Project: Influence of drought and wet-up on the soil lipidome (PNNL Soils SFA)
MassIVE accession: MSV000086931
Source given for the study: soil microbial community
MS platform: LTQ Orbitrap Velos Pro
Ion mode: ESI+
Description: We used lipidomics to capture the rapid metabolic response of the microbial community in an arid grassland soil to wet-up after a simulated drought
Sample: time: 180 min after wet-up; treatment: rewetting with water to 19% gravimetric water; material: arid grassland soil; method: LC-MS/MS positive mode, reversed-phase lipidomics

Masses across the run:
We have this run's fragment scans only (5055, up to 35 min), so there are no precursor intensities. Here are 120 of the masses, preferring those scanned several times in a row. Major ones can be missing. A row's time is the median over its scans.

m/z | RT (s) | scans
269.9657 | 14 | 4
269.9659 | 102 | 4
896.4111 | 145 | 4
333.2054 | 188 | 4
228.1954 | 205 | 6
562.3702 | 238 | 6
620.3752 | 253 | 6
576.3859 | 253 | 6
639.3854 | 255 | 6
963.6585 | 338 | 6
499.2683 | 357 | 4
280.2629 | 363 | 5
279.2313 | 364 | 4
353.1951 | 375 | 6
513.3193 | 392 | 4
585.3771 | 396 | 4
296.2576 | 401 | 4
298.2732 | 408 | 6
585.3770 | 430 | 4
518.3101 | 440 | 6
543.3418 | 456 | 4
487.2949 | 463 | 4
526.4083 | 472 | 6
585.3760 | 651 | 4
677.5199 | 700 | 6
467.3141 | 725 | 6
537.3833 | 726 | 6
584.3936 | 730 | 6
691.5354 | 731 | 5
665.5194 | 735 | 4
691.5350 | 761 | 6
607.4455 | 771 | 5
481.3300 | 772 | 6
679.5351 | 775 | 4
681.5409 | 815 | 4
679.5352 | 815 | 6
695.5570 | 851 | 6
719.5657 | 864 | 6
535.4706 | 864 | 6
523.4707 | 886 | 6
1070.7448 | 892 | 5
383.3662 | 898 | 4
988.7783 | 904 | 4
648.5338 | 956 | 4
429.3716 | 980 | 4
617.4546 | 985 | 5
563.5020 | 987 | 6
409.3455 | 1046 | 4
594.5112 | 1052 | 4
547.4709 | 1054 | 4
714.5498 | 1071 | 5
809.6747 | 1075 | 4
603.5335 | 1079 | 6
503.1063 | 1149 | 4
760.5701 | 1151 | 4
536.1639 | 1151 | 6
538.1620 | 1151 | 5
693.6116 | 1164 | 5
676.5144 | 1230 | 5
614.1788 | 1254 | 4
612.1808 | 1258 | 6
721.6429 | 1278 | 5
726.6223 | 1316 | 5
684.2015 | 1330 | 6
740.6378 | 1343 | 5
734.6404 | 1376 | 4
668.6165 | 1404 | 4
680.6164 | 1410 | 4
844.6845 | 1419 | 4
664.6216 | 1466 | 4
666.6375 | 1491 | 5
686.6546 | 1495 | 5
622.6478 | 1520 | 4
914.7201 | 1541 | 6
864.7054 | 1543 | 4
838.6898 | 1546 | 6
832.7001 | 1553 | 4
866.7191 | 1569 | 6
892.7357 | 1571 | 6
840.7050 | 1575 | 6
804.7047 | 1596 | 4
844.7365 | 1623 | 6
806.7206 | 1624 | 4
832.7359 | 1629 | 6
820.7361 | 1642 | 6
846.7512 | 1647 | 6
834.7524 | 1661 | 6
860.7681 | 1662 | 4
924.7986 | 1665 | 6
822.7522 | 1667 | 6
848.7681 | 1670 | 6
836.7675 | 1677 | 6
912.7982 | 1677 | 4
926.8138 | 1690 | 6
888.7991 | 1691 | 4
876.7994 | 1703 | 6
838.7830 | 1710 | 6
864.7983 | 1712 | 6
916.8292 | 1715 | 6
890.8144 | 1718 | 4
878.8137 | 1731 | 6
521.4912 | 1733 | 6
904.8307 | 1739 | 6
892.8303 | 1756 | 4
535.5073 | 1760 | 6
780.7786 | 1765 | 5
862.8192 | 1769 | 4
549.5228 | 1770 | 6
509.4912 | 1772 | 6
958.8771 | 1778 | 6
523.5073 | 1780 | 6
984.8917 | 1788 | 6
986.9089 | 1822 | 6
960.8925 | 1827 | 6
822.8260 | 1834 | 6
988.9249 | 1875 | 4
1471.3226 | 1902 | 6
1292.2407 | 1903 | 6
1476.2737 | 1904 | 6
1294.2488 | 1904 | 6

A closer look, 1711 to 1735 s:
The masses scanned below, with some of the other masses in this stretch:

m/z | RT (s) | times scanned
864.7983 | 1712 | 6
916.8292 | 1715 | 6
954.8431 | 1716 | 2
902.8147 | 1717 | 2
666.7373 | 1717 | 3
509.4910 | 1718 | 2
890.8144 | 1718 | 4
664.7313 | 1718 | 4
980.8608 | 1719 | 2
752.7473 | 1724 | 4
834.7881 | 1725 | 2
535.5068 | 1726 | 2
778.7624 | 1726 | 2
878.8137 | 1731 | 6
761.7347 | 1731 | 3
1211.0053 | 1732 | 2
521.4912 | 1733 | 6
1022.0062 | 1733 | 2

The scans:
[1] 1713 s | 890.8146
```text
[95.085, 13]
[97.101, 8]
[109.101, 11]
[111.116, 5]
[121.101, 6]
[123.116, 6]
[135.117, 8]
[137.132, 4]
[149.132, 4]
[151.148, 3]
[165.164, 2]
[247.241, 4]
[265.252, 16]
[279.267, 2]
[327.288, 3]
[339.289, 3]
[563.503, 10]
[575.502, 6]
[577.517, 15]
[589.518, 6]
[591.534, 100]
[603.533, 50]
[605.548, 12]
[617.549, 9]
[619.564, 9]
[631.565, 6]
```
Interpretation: Lipid: TG 53:2 (C56H104O6, [M+NH4]+). Only the total of carbons and double bonds is known.
Assigned peaks: m/z 95.085 C7H11+; m/z 97.101 C7H13+; m/z 109.101 C8H13+; m/z 111.116 C8H15+; m/z 121.101 C9H13+; m/z 123.116 C9H15+; m/z 135.117 C10H15+; m/z 137.132 C10H17+; m/z 149.132 C11H17+; m/z 247.241 C18H31+; m/z 265.252 C18H33O+; m/z 563.503 C36H67O4+; m/z 575.502 C37H67O4+; m/z 577.517 C37H69O4+; m/z 589.518 C38H69O4+; m/z 591.534 C38H71O4+; m/z 603.533 C39H71O4+; m/z 605.548 C39H73O4+; m/z 617.549 C40H73O4+; m/z 619.564 C40H75O4+; m/z 631.565 C41H75O4+

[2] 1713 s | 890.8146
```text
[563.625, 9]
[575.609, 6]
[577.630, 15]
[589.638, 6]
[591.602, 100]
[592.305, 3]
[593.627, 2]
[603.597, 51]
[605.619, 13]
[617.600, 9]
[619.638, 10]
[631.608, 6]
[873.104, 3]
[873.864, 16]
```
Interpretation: Ion formula probably C56H108NO6+. A better scan would help confirm this.

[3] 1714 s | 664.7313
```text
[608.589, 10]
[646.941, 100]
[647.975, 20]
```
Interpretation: Likely inorganic or metal-containing ion. A better scan would help confirm this.

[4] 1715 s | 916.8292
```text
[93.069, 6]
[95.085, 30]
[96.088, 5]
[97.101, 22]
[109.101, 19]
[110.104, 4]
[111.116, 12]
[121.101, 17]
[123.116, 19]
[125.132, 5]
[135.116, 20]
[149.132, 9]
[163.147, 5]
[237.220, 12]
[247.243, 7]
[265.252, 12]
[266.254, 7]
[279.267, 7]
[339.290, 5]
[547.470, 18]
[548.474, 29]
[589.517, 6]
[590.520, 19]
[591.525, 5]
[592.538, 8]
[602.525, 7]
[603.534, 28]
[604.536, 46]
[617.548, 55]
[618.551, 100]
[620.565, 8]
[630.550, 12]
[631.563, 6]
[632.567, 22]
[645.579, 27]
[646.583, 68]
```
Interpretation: triacylglycerol; TG 55:3; C58H106O6; [M+NH4]+. Only the total of carbons and double bonds is known.
Assigned peaks: m/z 93.069 C7H9+; m/z 95.085 C7H11+; m/z 97.101 C7H13+; m/z 109.101 C8H13+; m/z 111.116 C8H15+; m/z 121.101 C9H13+; m/z 123.116 C9H15+; m/z 125.132 C9H17+; m/z 135.116 C10H15+; m/z 149.132 C11H17+; m/z 163.147 C12H19+; m/z 237.220 C16H29O+; m/z 265.252 C18H33O+; m/z 279.267 C19H35O+; m/z 339.290 C21H39O3+; m/z 547.470 C35H63O4+; m/z 589.517 C38H69O4+; m/z 603.534 C39H71O4+; m/z 617.548 C40H73O4+; m/z 631.563 C41H75O4+; m/z 645.579 C42H77O4+

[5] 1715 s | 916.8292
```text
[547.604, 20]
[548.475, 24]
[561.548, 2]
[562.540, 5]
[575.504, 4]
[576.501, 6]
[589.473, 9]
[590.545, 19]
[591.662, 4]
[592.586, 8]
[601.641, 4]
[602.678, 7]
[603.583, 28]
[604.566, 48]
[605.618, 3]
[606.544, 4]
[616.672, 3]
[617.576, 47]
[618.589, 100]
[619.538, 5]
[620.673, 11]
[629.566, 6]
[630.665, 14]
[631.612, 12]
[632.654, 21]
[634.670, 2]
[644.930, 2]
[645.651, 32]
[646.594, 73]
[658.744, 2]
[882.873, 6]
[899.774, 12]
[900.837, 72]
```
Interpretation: Ion formula C58H110NO6+; adduct and structure open.

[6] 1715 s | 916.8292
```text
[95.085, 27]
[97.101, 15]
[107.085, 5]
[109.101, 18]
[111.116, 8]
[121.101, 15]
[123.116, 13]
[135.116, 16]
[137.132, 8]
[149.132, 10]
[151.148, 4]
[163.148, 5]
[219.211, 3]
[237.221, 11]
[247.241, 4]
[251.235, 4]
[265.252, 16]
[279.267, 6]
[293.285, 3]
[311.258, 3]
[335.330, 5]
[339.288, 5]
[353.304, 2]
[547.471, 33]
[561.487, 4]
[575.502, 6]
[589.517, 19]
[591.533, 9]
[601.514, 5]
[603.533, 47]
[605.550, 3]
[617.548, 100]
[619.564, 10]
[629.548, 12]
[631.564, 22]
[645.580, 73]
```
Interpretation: Lipid: TG 55:3 (C58H106O6, [M+NH4]+).
Assigned peaks: m/z 95.085 C7H11+; m/z 97.101 C7H13+; m/z 107.085 C8H11+; m/z 109.101 C8H13+; m/z 111.116 C8H15+; m/z 121.101 C9H13+; m/z 123.116 C9H15+; m/z 135.116 C10H15+; m/z 137.132 C10H17+; m/z 149.132 C11H17+; m/z 163.148 C12H19+; m/z 237.221 C16H29O+; m/z 247.241 C18H31+; m/z 265.252 C18H33O+; m/z 279.267 C19H35O+; m/z 335.330 C23H43O+; m/z 339.288 C21H39O3+; m/z 547.471 C35H63O4+; m/z 561.487 C36H65O4+; m/z 575.502 C37H67O4+; m/z 589.517 C38H69O4+; m/z 591.533 C38H71O4+; m/z 603.533 C39H71O4+; m/z 617.548 C40H73O4+; m/z 619.564 C40H75O4+; m/z 629.548 C41H73O4+; m/z 631.564 C41H75O4+; m/z 645.580 C42H77O4+

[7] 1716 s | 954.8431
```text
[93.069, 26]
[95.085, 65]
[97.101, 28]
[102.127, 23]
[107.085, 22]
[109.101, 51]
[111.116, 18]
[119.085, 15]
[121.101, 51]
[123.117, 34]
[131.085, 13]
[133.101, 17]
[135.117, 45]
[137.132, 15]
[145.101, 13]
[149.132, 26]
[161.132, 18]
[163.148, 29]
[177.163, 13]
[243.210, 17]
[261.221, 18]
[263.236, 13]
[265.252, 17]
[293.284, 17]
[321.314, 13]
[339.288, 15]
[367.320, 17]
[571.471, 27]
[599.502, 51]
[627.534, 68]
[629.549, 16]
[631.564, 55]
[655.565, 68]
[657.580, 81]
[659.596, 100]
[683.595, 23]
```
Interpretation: Ion formula C61H112NO6+; adduct and structure open. Class: Glycerolipids.
Assigned peaks: m/z 93.069 C7H9+; m/z 95.085 C7H11+; m/z 97.101 C7H13+; m/z 107.085 C8H11+; m/z 109.101 C8H13+; m/z 111.116 C8H15+; m/z 119.085 C9H11+; m/z 121.101 C9H13+; m/z 123.117 C9H15+; m/z 131.085 C10H11+; m/z 133.101 C10H13+; m/z 135.117 C10H15+; m/z 137.132 C10H17+; m/z 145.101 C11H13+; m/z 149.132 C11H17+; m/z 161.132 C12H17+; m/z 163.148 C12H19+; m/z 177.163 C13H21+; m/z 243.210 C18H27+; m/z 261.221 C18H29O+; m/z 263.236 C18H31O+; m/z 265.252 C18H33O+; m/z 293.284 C20H37O+; m/z 321.314 C22H41O+; m/z 339.288 C21H39O3+; m/z 367.320 C23H43O3+; m/z 571.471 C37H63O4+; m/z 599.502 C39H67O4+; m/z 627.534 C41H71O4+; m/z 629.549 C41H73O4+; m/z 631.564 C41H75O4+; m/z 655.565 C43H75O4+; m/z 657.580 C43H77O4+; m/z 659.596 C43H79O4+; m/z 683.595 C45H79O4+

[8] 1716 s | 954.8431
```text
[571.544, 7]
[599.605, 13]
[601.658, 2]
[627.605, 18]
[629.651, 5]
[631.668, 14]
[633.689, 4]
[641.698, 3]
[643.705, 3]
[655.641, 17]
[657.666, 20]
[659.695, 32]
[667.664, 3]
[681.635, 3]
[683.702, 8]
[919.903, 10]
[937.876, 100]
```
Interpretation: Ion formula C61H112NO6+; adduct and structure open. A better scan would help confirm this.

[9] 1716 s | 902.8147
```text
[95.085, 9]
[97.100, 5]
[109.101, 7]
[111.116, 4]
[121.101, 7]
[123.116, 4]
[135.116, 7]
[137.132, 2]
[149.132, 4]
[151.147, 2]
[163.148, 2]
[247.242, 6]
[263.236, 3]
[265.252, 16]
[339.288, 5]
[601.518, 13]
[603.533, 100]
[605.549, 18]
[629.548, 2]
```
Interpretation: triacylglycerol; TG 54:3; C57H104O6; [M+NH4]+. Sum composition; the individual chains are not resolved.
Assigned peaks: m/z 95.085 C7H11+; m/z 97.100 C7H13+; m/z 109.101 C8H13+; m/z 121.101 C9H13+; m/z 135.116 C10H15+; m/z 149.132 C11H17+; m/z 247.242 C18H31+; m/z 265.252 C18H33O+; m/z 339.288 C21H39O3+; m/z 601.518 C39H69O4+; m/z 603.533 C39H71O4+; m/z 605.549 C39H73O4+

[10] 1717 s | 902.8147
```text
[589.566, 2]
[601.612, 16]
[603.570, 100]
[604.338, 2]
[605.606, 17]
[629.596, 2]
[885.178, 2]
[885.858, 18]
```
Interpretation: Ion formula probably C57H108NO6+.
Assigned peaks: m/z 603.570 C40H75O3+

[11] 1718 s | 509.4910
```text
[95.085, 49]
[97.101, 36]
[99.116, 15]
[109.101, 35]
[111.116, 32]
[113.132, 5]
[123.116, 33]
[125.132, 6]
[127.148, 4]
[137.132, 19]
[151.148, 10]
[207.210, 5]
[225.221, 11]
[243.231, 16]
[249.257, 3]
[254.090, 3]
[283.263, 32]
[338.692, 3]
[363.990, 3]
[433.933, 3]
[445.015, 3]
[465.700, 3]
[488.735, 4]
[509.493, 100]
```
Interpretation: Ion formula probably C33H65O3+.
Assigned peaks: m/z 95.085 C7H11+; m/z 97.101 C7H13+; m/z 99.116 C7H15+; m/z 109.101 C8H13+; m/z 111.116 C8H15+; m/z 113.132 C8H17+; m/z 123.116 C9H15+; m/z 125.132 C9H17+; m/z 127.148 C9H19+; m/z 137.132 C10H17+; m/z 151.148 C11H19+; m/z 207.210 C15H27+; m/z 225.221 C15H29O+; m/z 243.231 C15H31O2+; m/z 249.257 C18H33+; m/z 283.263 C18H35O2+; m/z 509.493 precursor

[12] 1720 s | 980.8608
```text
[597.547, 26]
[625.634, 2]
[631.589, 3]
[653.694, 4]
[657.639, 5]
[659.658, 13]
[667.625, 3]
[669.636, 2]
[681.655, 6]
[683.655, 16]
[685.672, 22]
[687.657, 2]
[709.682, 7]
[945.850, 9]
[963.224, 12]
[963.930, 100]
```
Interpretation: Ion formula C63H114NO6+; adduct and structure open. A better scan would help confirm this. Much of the strong signal is not assigned to this ion.

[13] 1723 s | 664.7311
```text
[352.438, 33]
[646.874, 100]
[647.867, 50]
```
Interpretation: Likely inorganic or metal-containing ion.

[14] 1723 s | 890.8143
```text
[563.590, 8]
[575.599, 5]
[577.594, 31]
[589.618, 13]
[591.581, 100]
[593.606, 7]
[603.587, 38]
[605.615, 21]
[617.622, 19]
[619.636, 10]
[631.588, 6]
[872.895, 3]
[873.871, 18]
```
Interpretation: Ion formula probably C56H108NO6+. A better scan would help confirm this.

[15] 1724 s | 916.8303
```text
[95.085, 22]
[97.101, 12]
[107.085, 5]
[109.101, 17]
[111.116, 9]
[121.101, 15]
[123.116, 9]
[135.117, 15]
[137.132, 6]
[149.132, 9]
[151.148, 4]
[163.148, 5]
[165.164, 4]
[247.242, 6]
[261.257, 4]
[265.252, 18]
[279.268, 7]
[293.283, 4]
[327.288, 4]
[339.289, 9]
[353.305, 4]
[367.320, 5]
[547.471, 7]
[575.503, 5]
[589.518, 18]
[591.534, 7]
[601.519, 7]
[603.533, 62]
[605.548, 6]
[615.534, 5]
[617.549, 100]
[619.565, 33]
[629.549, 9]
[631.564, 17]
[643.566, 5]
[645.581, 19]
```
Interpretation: triacylglycerol; TG 55:3; C58H106O6; [M+NH4]+. Only the total of carbons and double bonds is known.
Assigned peaks: m/z 95.085 C7H11+; m/z 97.101 C7H13+; m/z 107.085 C8H11+; m/z 109.101 C8H13+; m/z 111.116 C8H15+; m/z 121.101 C9H13+; m/z 123.116 C9H15+; m/z 135.117 C10H15+; m/z 137.132 C10H17+; m/z 149.132 C11H17+; m/z 163.148 C12H19+; m/z 247.242 C18H31+; m/z 261.257 C19H33+; m/z 265.252 C18H33O+; m/z 279.268 C19H35O+; m/z 327.288 C20H39O3+; m/z 339.289 C21H39O3+; m/z 367.320 C23H43O3+; m/z 547.471 C35H63O4+; m/z 575.503 C37H67O4+; m/z 589.518 C38H69O4+; m/z 591.534 C38H71O4+; m/z 601.519 C39H69O4+; m/z 603.533 C39H71O4+; m/z 605.548 C39H73O4+; m/z 615.534 C40H71O4+; m/z 617.549 C40H73O4+; m/z 619.565 C40H75O4+; m/z 629.549 C41H73O4+; m/z 631.564 C41H75O4+; m/z 643.566 C42H75O4+; m/z 645.581 C42H77O4+

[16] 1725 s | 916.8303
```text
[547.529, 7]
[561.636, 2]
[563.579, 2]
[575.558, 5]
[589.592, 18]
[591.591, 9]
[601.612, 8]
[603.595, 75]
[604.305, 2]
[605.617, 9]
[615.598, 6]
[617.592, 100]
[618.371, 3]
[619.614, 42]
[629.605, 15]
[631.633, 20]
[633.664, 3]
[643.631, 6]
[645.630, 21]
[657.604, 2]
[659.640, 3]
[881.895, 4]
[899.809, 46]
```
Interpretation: Ion formula probably C58H110NO6+.

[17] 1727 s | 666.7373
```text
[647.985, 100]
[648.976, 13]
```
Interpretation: Likely inorganic or metal-containing ion. A better scan would help confirm this.

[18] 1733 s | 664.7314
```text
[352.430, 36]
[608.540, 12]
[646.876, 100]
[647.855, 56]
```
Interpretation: Likely inorganic or metal-containing ion.

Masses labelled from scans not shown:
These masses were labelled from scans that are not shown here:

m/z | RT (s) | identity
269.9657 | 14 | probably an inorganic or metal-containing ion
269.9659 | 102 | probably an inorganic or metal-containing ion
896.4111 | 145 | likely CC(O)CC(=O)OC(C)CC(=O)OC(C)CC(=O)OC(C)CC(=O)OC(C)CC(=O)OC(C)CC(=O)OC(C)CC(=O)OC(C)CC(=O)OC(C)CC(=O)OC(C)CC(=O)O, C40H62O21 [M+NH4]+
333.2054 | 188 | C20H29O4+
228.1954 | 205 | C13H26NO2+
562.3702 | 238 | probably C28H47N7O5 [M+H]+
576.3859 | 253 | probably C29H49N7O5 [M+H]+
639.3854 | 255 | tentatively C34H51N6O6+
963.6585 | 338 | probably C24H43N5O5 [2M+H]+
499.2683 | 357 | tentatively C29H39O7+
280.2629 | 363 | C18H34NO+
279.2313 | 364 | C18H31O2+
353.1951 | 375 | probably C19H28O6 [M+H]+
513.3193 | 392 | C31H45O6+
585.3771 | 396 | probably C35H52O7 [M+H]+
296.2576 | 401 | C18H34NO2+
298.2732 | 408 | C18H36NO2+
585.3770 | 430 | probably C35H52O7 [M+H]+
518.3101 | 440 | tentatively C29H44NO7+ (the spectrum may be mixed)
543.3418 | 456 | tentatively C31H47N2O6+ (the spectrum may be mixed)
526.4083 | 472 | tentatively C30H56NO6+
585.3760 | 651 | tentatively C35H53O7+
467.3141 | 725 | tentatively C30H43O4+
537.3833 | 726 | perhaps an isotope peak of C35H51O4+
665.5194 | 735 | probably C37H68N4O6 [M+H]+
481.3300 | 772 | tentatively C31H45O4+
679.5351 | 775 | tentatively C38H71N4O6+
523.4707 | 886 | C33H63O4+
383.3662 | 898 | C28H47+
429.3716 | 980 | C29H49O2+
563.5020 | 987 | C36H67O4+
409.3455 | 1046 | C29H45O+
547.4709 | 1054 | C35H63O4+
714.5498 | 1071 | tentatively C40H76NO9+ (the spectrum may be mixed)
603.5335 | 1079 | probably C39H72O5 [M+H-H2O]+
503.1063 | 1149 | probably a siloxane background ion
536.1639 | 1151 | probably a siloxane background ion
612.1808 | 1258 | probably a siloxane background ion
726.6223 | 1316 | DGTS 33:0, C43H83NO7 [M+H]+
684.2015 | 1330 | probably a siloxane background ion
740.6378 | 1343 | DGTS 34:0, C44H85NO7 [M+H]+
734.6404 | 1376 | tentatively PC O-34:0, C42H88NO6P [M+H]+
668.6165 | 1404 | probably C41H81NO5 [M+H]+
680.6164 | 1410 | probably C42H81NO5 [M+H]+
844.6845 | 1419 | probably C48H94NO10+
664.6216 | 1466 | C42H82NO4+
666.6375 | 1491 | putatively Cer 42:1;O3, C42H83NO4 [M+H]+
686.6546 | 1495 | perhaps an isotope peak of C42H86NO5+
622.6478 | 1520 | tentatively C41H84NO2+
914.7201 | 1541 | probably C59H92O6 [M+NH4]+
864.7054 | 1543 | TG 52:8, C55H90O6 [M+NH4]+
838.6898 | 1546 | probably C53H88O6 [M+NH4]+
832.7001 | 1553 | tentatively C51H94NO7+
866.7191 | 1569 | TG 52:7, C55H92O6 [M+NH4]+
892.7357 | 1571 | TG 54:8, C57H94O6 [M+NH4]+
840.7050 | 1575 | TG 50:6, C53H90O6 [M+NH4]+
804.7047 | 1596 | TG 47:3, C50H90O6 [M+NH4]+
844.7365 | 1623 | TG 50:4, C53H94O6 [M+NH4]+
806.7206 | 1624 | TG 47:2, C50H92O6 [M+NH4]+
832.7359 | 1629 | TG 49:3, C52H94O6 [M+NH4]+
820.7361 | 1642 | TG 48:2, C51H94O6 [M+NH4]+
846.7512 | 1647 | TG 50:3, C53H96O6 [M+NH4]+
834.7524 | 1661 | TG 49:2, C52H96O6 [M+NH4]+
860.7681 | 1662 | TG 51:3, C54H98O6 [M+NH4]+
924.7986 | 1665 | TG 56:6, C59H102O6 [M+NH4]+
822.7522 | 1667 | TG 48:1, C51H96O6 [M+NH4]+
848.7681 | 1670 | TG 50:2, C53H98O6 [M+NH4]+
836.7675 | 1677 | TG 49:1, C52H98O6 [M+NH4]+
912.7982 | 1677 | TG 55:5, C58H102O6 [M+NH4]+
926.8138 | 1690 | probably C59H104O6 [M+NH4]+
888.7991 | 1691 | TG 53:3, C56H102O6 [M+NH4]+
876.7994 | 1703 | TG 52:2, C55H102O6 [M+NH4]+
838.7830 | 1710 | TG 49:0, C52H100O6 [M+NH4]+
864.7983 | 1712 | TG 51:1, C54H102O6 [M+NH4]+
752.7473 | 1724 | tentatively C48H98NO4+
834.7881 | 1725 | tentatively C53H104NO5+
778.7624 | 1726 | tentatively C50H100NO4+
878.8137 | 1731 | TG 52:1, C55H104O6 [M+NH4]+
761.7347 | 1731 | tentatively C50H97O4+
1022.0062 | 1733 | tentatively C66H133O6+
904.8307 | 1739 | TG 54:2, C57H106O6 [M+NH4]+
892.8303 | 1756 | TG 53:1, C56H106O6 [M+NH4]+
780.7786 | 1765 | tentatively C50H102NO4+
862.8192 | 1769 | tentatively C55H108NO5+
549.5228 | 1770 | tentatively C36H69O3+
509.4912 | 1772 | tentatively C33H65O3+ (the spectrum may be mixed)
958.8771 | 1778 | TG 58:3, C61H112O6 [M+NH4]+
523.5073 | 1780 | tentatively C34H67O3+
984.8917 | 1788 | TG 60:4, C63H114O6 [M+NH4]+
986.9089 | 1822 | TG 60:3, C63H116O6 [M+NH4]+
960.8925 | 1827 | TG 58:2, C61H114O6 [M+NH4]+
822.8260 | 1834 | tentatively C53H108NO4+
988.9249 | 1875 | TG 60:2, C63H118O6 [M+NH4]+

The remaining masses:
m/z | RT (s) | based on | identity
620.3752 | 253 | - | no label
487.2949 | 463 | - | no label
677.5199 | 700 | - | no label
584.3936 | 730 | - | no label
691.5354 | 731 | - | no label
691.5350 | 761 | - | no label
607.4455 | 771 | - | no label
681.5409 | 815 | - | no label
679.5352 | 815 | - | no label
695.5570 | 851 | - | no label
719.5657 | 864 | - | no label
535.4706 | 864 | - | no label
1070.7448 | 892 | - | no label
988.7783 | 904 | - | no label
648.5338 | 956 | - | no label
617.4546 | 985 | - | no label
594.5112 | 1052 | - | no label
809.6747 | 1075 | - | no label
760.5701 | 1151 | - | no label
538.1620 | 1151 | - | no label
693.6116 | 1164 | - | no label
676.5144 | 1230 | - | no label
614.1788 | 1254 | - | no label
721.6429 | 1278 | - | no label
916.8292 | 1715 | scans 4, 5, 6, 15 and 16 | TG 55:3, C58H106O6 [M+NH4]+
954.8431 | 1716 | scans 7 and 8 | C61H112NO6+
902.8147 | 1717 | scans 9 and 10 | TG 54:3, C57H104O6 [M+NH4]+
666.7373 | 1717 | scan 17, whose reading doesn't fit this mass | no label
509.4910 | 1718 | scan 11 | tentatively C33H65O3+
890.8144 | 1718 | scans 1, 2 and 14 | TG 53:2, C56H104O6 [M+NH4]+
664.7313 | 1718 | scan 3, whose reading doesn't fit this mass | no label
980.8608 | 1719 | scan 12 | probably C63H114NO6+ (the spectrum may be mixed)
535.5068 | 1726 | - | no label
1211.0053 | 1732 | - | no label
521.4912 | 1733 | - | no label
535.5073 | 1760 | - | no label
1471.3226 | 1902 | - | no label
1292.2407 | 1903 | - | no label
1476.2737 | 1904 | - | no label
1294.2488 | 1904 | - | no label